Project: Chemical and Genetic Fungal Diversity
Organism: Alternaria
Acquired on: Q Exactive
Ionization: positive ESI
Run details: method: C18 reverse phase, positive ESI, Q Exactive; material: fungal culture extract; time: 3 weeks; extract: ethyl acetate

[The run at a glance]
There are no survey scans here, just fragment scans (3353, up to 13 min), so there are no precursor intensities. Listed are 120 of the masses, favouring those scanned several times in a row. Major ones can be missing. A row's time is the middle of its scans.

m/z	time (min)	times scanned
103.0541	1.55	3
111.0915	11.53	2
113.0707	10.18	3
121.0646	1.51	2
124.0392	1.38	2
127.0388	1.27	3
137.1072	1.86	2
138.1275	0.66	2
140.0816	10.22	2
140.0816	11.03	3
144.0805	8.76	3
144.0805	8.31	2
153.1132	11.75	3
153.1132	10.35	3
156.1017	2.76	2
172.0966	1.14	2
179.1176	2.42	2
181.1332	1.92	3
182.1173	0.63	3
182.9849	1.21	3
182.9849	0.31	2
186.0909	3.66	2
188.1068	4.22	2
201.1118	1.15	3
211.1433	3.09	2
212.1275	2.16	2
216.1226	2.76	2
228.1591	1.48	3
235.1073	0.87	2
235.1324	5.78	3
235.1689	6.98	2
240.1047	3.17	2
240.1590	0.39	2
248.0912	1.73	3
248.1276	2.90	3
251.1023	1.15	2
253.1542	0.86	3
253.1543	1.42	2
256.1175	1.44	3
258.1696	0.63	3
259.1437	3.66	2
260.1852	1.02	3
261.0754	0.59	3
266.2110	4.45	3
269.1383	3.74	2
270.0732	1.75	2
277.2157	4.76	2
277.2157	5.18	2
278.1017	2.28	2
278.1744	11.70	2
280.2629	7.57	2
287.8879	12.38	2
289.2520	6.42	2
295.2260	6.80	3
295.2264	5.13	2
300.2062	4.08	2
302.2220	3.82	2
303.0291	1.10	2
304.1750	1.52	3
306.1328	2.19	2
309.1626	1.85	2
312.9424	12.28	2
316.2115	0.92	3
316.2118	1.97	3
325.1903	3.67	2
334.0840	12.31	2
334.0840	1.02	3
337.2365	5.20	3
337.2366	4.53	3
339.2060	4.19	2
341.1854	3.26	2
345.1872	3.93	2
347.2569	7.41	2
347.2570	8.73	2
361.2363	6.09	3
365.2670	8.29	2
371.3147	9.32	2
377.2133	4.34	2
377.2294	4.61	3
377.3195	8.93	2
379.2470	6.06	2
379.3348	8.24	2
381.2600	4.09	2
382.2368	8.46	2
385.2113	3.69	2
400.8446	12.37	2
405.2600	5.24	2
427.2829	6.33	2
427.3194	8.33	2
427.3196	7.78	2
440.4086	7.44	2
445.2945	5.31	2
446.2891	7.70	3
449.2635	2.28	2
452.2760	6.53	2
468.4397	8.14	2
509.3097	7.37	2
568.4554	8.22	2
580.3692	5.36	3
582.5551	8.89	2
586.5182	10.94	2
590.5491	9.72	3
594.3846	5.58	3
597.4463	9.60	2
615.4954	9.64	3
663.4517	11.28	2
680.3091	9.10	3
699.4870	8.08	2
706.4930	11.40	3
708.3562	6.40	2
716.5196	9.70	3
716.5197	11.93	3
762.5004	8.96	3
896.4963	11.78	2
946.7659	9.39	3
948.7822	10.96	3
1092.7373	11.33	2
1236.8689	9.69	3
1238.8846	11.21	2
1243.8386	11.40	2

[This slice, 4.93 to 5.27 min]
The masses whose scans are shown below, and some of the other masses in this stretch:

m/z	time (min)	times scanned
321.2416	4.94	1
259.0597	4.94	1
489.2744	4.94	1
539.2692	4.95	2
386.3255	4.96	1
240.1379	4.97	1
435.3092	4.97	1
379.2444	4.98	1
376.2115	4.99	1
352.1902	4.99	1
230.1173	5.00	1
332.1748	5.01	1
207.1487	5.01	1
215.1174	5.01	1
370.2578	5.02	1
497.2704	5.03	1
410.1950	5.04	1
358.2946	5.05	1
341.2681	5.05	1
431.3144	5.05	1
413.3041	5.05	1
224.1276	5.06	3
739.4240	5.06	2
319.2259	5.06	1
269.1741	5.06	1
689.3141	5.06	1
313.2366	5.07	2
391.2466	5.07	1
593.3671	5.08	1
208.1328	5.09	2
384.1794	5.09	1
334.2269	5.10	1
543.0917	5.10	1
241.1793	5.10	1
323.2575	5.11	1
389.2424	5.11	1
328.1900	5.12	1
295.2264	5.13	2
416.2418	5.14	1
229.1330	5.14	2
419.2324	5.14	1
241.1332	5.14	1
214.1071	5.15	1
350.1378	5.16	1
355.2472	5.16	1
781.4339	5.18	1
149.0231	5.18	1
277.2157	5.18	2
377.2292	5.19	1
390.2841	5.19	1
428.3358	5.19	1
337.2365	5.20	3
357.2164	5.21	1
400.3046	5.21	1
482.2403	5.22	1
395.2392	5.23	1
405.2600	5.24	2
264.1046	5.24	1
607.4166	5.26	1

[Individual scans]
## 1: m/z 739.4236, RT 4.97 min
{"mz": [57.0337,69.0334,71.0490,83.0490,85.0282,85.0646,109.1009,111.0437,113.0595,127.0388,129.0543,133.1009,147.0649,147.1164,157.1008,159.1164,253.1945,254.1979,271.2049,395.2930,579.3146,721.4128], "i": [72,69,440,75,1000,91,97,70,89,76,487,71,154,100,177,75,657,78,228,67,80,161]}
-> [M+H]+ of C39H62O13; a weak lead is CC1OC(OC2C(OC3CCC4(C)C(=CCC5C4CCC4(C)C5CC5OC6(CCC(CO)CO6)C(C)C54)C3)OC(CO)C(O)C2O)C(O)C(O)C1O or something close to it. Confidence 0.52.

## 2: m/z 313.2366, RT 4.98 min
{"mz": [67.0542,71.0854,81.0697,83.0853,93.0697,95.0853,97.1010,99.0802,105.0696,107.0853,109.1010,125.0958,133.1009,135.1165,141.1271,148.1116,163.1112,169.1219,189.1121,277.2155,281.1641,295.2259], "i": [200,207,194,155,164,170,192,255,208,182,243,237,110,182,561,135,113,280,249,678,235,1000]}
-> Fragments: 295.2259 C18H31O3+, 277.2155 C18H29O2+, 189.1121 C9H17O4+, 169.1219 C10H17O2+, 141.1271 C9H17O+, 99.0802 C6H11O+. The ion is C18H33O4+. Confidence 1.00.

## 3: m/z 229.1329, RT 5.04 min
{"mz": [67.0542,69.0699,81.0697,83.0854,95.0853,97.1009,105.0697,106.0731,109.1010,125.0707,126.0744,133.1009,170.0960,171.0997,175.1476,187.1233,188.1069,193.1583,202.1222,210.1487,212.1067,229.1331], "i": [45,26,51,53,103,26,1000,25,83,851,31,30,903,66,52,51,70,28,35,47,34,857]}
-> Ion formula probably C14H17N2O+. This spectrum alone may not be enough to confirm it. Confidence 0.84.

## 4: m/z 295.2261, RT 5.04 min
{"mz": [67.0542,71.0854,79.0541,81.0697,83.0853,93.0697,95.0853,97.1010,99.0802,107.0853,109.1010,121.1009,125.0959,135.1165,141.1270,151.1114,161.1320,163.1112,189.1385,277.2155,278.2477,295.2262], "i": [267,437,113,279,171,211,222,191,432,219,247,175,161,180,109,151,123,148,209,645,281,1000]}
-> Assigned ions: 277.2155 C18H29O2+, 99.0802 C6H11O+, 81.0697 C6H9+, 71.0854 C5H11+. The ion is C18H31O3+. Confidence 1.00.

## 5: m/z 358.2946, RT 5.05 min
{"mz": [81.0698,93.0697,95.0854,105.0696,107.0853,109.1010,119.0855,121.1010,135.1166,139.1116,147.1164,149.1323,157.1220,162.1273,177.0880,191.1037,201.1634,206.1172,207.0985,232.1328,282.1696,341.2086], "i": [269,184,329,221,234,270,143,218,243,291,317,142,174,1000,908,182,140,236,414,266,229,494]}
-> Assigned ions: 162.1273 C11H16N+, 147.1164 C11H15+, 139.1116 C9H15O+, 109.1010 C8H13+, 95.0854 C7H11+, 81.0698 C6H9+. Ion formula probably C20H40NO4+. Confidence 0.57.

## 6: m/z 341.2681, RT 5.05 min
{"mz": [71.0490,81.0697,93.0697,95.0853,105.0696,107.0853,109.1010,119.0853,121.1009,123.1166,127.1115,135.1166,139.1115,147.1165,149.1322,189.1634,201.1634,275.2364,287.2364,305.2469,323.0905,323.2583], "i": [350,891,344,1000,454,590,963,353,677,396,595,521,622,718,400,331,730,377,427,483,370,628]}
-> Ion C20H37O4+, likely [M+H]+ of C20H36O4; structure open. Confidence 0.84.

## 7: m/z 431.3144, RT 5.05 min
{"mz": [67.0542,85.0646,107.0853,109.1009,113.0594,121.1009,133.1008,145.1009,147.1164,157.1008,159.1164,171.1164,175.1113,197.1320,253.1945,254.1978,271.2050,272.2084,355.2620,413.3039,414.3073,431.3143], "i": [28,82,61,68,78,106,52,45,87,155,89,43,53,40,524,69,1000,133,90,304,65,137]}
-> Fragment formulas: 271.2050 C19H27O+, 253.1945 C19H25+, 159.1164 C12H15+, 157.1008 C12H13+, 147.1164 C11H15+, 121.1009 C9H13+. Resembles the [M+H]+ spectrum of diosgenin (CC1CCC2(OC1)OC1CC3C4CC=C5CC(O)CCC5(C)C4CCC3(C)C1C2C, m/z 415.3207); the precursor differs by +O. Ion C27H43O4+, neutral C27H42O4. Probably an extra oxygen (hydroxylated or oxidized form); the site is not known. The link is tentative.

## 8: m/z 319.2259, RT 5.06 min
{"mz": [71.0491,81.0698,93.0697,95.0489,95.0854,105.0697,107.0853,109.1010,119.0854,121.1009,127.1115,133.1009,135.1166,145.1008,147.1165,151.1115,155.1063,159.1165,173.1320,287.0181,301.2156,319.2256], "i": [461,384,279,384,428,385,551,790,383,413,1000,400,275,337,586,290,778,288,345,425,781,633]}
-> The ion is C20H31O3+. Confidence 0.99.

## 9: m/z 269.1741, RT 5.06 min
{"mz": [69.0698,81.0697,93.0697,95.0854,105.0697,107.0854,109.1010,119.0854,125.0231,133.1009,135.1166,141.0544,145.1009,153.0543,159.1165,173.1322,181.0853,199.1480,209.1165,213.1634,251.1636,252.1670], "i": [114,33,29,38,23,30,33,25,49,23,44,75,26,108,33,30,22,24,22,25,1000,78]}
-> The ion is C15H25O4+. Confidence 1.00.

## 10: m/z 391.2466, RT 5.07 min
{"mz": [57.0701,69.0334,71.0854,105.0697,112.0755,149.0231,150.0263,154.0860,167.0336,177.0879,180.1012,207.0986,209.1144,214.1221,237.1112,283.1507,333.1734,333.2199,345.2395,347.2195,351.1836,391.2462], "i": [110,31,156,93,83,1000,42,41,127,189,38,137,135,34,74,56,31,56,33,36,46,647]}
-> The ion is C23H35O5+. Confidence 0.94.

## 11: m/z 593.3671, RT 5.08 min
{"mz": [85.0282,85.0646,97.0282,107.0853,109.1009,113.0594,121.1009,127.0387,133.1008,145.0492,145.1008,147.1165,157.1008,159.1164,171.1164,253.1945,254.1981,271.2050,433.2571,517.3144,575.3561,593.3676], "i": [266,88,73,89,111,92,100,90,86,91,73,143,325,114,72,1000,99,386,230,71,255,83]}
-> The ion is C33H53O9+. Confidence 1.00. Class: Steroids and steroid derivatives.

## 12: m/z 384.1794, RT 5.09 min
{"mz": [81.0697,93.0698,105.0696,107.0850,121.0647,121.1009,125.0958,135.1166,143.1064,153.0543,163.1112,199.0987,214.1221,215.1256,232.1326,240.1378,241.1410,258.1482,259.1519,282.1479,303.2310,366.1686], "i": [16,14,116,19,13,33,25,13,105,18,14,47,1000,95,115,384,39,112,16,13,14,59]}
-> Fragments: 240.1378 C16H18NO+, 214.1221 C14H16NO+. Ion C22H26NO5+, likely [M+H]+ of C22H25NO5; structure open. Confidence 0.77.

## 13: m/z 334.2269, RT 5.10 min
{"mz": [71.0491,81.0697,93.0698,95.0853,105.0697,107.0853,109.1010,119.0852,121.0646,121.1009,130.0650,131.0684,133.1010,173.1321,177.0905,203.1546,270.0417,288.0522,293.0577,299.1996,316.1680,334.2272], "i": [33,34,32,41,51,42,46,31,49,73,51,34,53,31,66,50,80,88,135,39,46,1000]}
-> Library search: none. No confident formula. Small ions: 133.1010 C10H13+, 130.0650 C9H8N+, 121.1009 C9H13+, 121.0646 C8H9O+, 105.0697 C8H9+.

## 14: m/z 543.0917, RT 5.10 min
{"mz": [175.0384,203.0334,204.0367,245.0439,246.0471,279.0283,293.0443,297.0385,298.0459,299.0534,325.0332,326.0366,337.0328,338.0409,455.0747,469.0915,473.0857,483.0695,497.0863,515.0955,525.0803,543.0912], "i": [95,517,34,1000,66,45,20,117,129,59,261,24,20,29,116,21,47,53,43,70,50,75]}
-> Fragment formulas: 325.0332 C17H9O7+, 297.0385 C16H9O6+, 245.0439 C13H9O5+, 203.0334 C11H7O4+. Ion C29H19O11+, likely [M+H]+ of C29H18O11; structure open. Confidence 0.89.

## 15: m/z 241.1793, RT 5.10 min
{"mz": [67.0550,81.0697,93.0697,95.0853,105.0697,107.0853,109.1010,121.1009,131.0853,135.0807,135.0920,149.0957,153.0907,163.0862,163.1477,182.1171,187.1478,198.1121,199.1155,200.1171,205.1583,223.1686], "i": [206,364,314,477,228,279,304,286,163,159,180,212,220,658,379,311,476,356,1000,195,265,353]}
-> The ion is C14H25O3+. Confidence 0.96.

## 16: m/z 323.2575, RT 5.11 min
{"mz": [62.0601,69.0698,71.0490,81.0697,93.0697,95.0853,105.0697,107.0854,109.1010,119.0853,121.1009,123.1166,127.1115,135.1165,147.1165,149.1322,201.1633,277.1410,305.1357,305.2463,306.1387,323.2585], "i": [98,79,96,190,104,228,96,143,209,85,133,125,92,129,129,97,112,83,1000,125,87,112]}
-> Elutes with scan 6, and together they fit one molecule, C20H36O4, as [M+H]+ there and [M+H-H2O]+ here. That would make the ion C20H35O3+.

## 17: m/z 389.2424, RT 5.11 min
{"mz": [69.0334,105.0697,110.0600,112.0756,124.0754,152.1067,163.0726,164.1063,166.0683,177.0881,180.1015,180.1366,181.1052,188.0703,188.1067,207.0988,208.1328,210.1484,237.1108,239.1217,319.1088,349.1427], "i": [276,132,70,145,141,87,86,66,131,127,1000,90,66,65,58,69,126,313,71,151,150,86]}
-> Assigned ions: 210.1484 C12H20NO2+, 180.1015 C10H14NO2+, 124.0754 C7H10NO+, 112.0756 C6H10NO+, 105.0697 C8H9+, 69.0334 C4H5O+. Ion formula probably C22H33N2O4+. Confidence 0.61.

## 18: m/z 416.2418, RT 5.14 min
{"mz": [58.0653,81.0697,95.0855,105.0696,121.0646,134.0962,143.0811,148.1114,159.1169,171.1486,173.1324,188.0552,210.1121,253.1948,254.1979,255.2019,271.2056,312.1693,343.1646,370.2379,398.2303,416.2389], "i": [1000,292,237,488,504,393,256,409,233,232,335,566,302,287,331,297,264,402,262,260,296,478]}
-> Ion C24H34NO5+, likely [M+H]+ of C24H33NO5; structure open. Confidence 0.87.

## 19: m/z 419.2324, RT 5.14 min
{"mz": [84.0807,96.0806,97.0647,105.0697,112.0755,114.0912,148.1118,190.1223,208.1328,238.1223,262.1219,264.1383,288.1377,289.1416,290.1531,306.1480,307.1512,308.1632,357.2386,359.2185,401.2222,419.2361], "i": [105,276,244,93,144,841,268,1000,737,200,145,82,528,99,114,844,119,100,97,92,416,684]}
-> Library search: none. Tentative formulas, best first: C26H31N2O3+ 0.77. Top candidate: [M+H]+ of C26H30N2O3. Mass differences fit H2O to 401.2222. Small ions: 148.1118 C10H14N+, 114.0912 C6H12NO+, 112.0755 C6H10NO+, 97.0647 C6H9O+, 96.0806 C6H10N+.

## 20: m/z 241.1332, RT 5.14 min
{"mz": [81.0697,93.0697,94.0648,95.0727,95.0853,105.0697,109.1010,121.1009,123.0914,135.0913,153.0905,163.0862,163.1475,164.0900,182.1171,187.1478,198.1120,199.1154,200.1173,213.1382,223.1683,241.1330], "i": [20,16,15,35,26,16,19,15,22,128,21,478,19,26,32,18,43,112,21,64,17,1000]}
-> Ion C15H17N2O+, likely [M+H]+ of C15H16N2O; structure open. Confidence 0.79.
Ranked candidates for C15H16N2O [M+H]+:
3-benzyl-5,6,7,8-tetrahydro-1H-quinoxalin-2-one, O=c1[nH]c2c(nc1Cc1ccccc1)CCCC2 20%
none of these 80%

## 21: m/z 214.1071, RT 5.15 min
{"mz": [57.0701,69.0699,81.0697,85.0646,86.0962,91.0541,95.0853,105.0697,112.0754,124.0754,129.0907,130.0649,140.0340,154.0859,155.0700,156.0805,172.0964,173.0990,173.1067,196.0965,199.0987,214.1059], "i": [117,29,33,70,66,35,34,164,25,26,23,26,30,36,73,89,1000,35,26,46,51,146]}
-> Fragment formulas: 172.0964 C8H14NO3+, 105.0697 C8H9+, 57.0701 C4H9+. The ion is C10H16NO4+. Confidence 1.00.

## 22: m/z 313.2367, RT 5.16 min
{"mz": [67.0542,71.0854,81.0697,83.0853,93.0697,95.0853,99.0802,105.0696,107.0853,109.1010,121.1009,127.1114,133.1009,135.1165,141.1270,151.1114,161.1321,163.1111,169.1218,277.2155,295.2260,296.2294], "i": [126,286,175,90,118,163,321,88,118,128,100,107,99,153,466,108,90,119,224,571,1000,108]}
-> Peaks explained: 295.2260 C18H31O3+, 277.2155 C18H29O2+, 99.0802 C6H11O+. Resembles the [M+H]+ spectrum of FA 18:2;O (m/z 297.2424); the precursor differs by +O. Ion C18H33O4+, neutral C18H32O4. Most simply an extra oxygen (hydroxylated or oxidized form), position undetermined. The link is tentative.

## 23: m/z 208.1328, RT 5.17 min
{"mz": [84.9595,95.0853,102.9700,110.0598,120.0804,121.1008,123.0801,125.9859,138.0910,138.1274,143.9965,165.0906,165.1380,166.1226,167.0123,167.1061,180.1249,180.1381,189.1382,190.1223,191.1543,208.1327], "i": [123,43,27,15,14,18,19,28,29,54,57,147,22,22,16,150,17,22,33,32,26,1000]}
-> Ion formula probably C12H18NO2+. This scan alone may not settle the call. Confidence 0.81.

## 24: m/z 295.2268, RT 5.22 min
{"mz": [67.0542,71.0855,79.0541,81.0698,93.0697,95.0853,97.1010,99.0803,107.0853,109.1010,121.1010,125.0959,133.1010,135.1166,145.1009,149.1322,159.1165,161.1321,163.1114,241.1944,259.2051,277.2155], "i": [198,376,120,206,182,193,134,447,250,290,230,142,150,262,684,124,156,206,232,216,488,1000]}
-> Comes out with scan 22, and the two masses fit one molecule, C18H32O4, as [M+H]+ there and [M+H-H2O]+ here. That would make the ion C18H31O3+.

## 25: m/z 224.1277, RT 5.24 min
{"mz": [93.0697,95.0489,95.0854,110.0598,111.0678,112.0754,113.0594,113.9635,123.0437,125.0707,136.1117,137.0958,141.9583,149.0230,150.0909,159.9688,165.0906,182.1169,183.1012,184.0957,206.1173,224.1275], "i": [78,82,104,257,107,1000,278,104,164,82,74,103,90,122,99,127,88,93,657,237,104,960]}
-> The ion is C12H18NO3+. Confidence 0.97.

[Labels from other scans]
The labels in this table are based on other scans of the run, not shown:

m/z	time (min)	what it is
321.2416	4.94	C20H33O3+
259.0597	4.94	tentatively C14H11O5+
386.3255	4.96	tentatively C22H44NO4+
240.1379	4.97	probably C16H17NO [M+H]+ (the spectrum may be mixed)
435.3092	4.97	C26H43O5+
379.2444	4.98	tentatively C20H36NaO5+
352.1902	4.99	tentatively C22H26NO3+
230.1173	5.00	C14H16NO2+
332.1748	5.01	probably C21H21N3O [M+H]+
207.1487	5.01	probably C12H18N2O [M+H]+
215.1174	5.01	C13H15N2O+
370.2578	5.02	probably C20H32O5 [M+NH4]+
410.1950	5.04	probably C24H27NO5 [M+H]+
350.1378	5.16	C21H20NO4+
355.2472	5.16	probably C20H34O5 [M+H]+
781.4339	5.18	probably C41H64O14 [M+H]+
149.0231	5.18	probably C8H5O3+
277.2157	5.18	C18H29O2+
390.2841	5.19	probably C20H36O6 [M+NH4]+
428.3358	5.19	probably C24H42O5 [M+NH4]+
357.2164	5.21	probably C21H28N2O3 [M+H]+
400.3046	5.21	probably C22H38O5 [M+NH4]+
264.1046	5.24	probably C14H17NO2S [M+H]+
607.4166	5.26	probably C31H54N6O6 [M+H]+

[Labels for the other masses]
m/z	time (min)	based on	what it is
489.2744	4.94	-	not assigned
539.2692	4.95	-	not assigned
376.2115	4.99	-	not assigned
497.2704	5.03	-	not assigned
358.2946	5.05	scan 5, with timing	probably [M+NH4]+ of the molecule that gives 341.2681 (C20H36O4)
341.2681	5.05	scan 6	probably C20H36O4 [M+H]+
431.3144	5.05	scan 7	probably C27H42O4 [M+H]+
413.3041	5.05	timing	probably [M+H-H2O]+ of the molecule that gives 431.3144 (C27H42O4)
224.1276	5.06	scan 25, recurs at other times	C12H18NO3+ (perhaps background, or a peak's tail)
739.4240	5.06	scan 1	tentatively CC1OC(OC2C(OC3CCC4(C)C(=CCC5C4CCC4(C)C5CC5OC6(CCC(CO)CO6)C(C)C54)C3)OC(CO)C(O)C2O)C(O)C(O)C1O or an isomer, C39H62O13 [M+H]+
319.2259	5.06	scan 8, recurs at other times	C20H31O3+ (perhaps background, or a peak's tail)
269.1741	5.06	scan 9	C15H25O4+
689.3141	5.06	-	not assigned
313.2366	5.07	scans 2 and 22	probably C18H32O4 [M+H]+
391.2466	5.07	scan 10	C23H35O5+
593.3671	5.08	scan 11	C33H53O9+
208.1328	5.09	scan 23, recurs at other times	tentatively C12H18NO2+ (perhaps background, or a peak's tail)
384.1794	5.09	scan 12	probably C22H25NO5 [M+H]+
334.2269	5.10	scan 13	not assigned
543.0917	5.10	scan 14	probably C29H18O11 [M+H]+
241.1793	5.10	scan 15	C14H25O3+
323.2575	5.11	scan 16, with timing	probably [M+H-H2O]+ of the molecule that gives 341.2681 (C20H36O4)
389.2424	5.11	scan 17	tentatively C22H33N2O4+
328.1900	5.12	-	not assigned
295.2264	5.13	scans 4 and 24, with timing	probably [M+H-H2O]+ of the molecule that gives 313.2366 (C18H32O4)
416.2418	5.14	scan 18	probably C24H33NO5 [M+H]+
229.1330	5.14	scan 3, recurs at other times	tentatively C14H17N2O+ (perhaps background, or a peak's tail)
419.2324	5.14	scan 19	not assigned
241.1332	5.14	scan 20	probably C15H16N2O [M+H]+
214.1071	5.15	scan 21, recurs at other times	C10H16NO4+ (perhaps background, or a peak's tail)
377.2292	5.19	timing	probably [M+Na]+ of the molecule that gives 355.2472 (C20H34O5)
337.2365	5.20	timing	probably [M+H-H2O]+ of the molecule that gives 355.2472 (C20H34O5)
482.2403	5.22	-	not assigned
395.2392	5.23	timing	probably [M+Na]+ of the molecule that gives 390.2841 (C20H36O6)
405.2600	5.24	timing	probably [M+Na]+ of the molecule that gives 400.3046 (C22H38O5)

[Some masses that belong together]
- At 5.05 min, 3 masses probably come from one molecule, C20H36O4: 341.2681 [M+H]+, 358.2946 [M+NH4]+ and 323.2575 [M+H-H2O]+.
- At 5.05 min, 2 masses probably come from one molecule, C27H42O4: 431.3144 [M+H]+ and 413.3041 [M+H-H2O]+.
- At 5.07 min, 2 masses probably come from one molecule, C18H32O4: 313.2366 [M+H]+ and 295.2264 [M+H-H2O]+.
- At 5.16 min, 3 masses probably come from one molecule, C20H34O5: 355.2472 [M+H]+, 377.2292 [M+Na]+ and 337.2365 [M+H-H2O]+.
- At 5.19 min, 2 masses probably come from one molecule, C20H36O6: 390.2841 [M+NH4]+ and 395.2392 [M+Na]+.
- At 5.21 min, 2 masses probably come from one molecule, C22H38O5: 400.3046 [M+NH4]+ and 405.2600 [M+Na]+.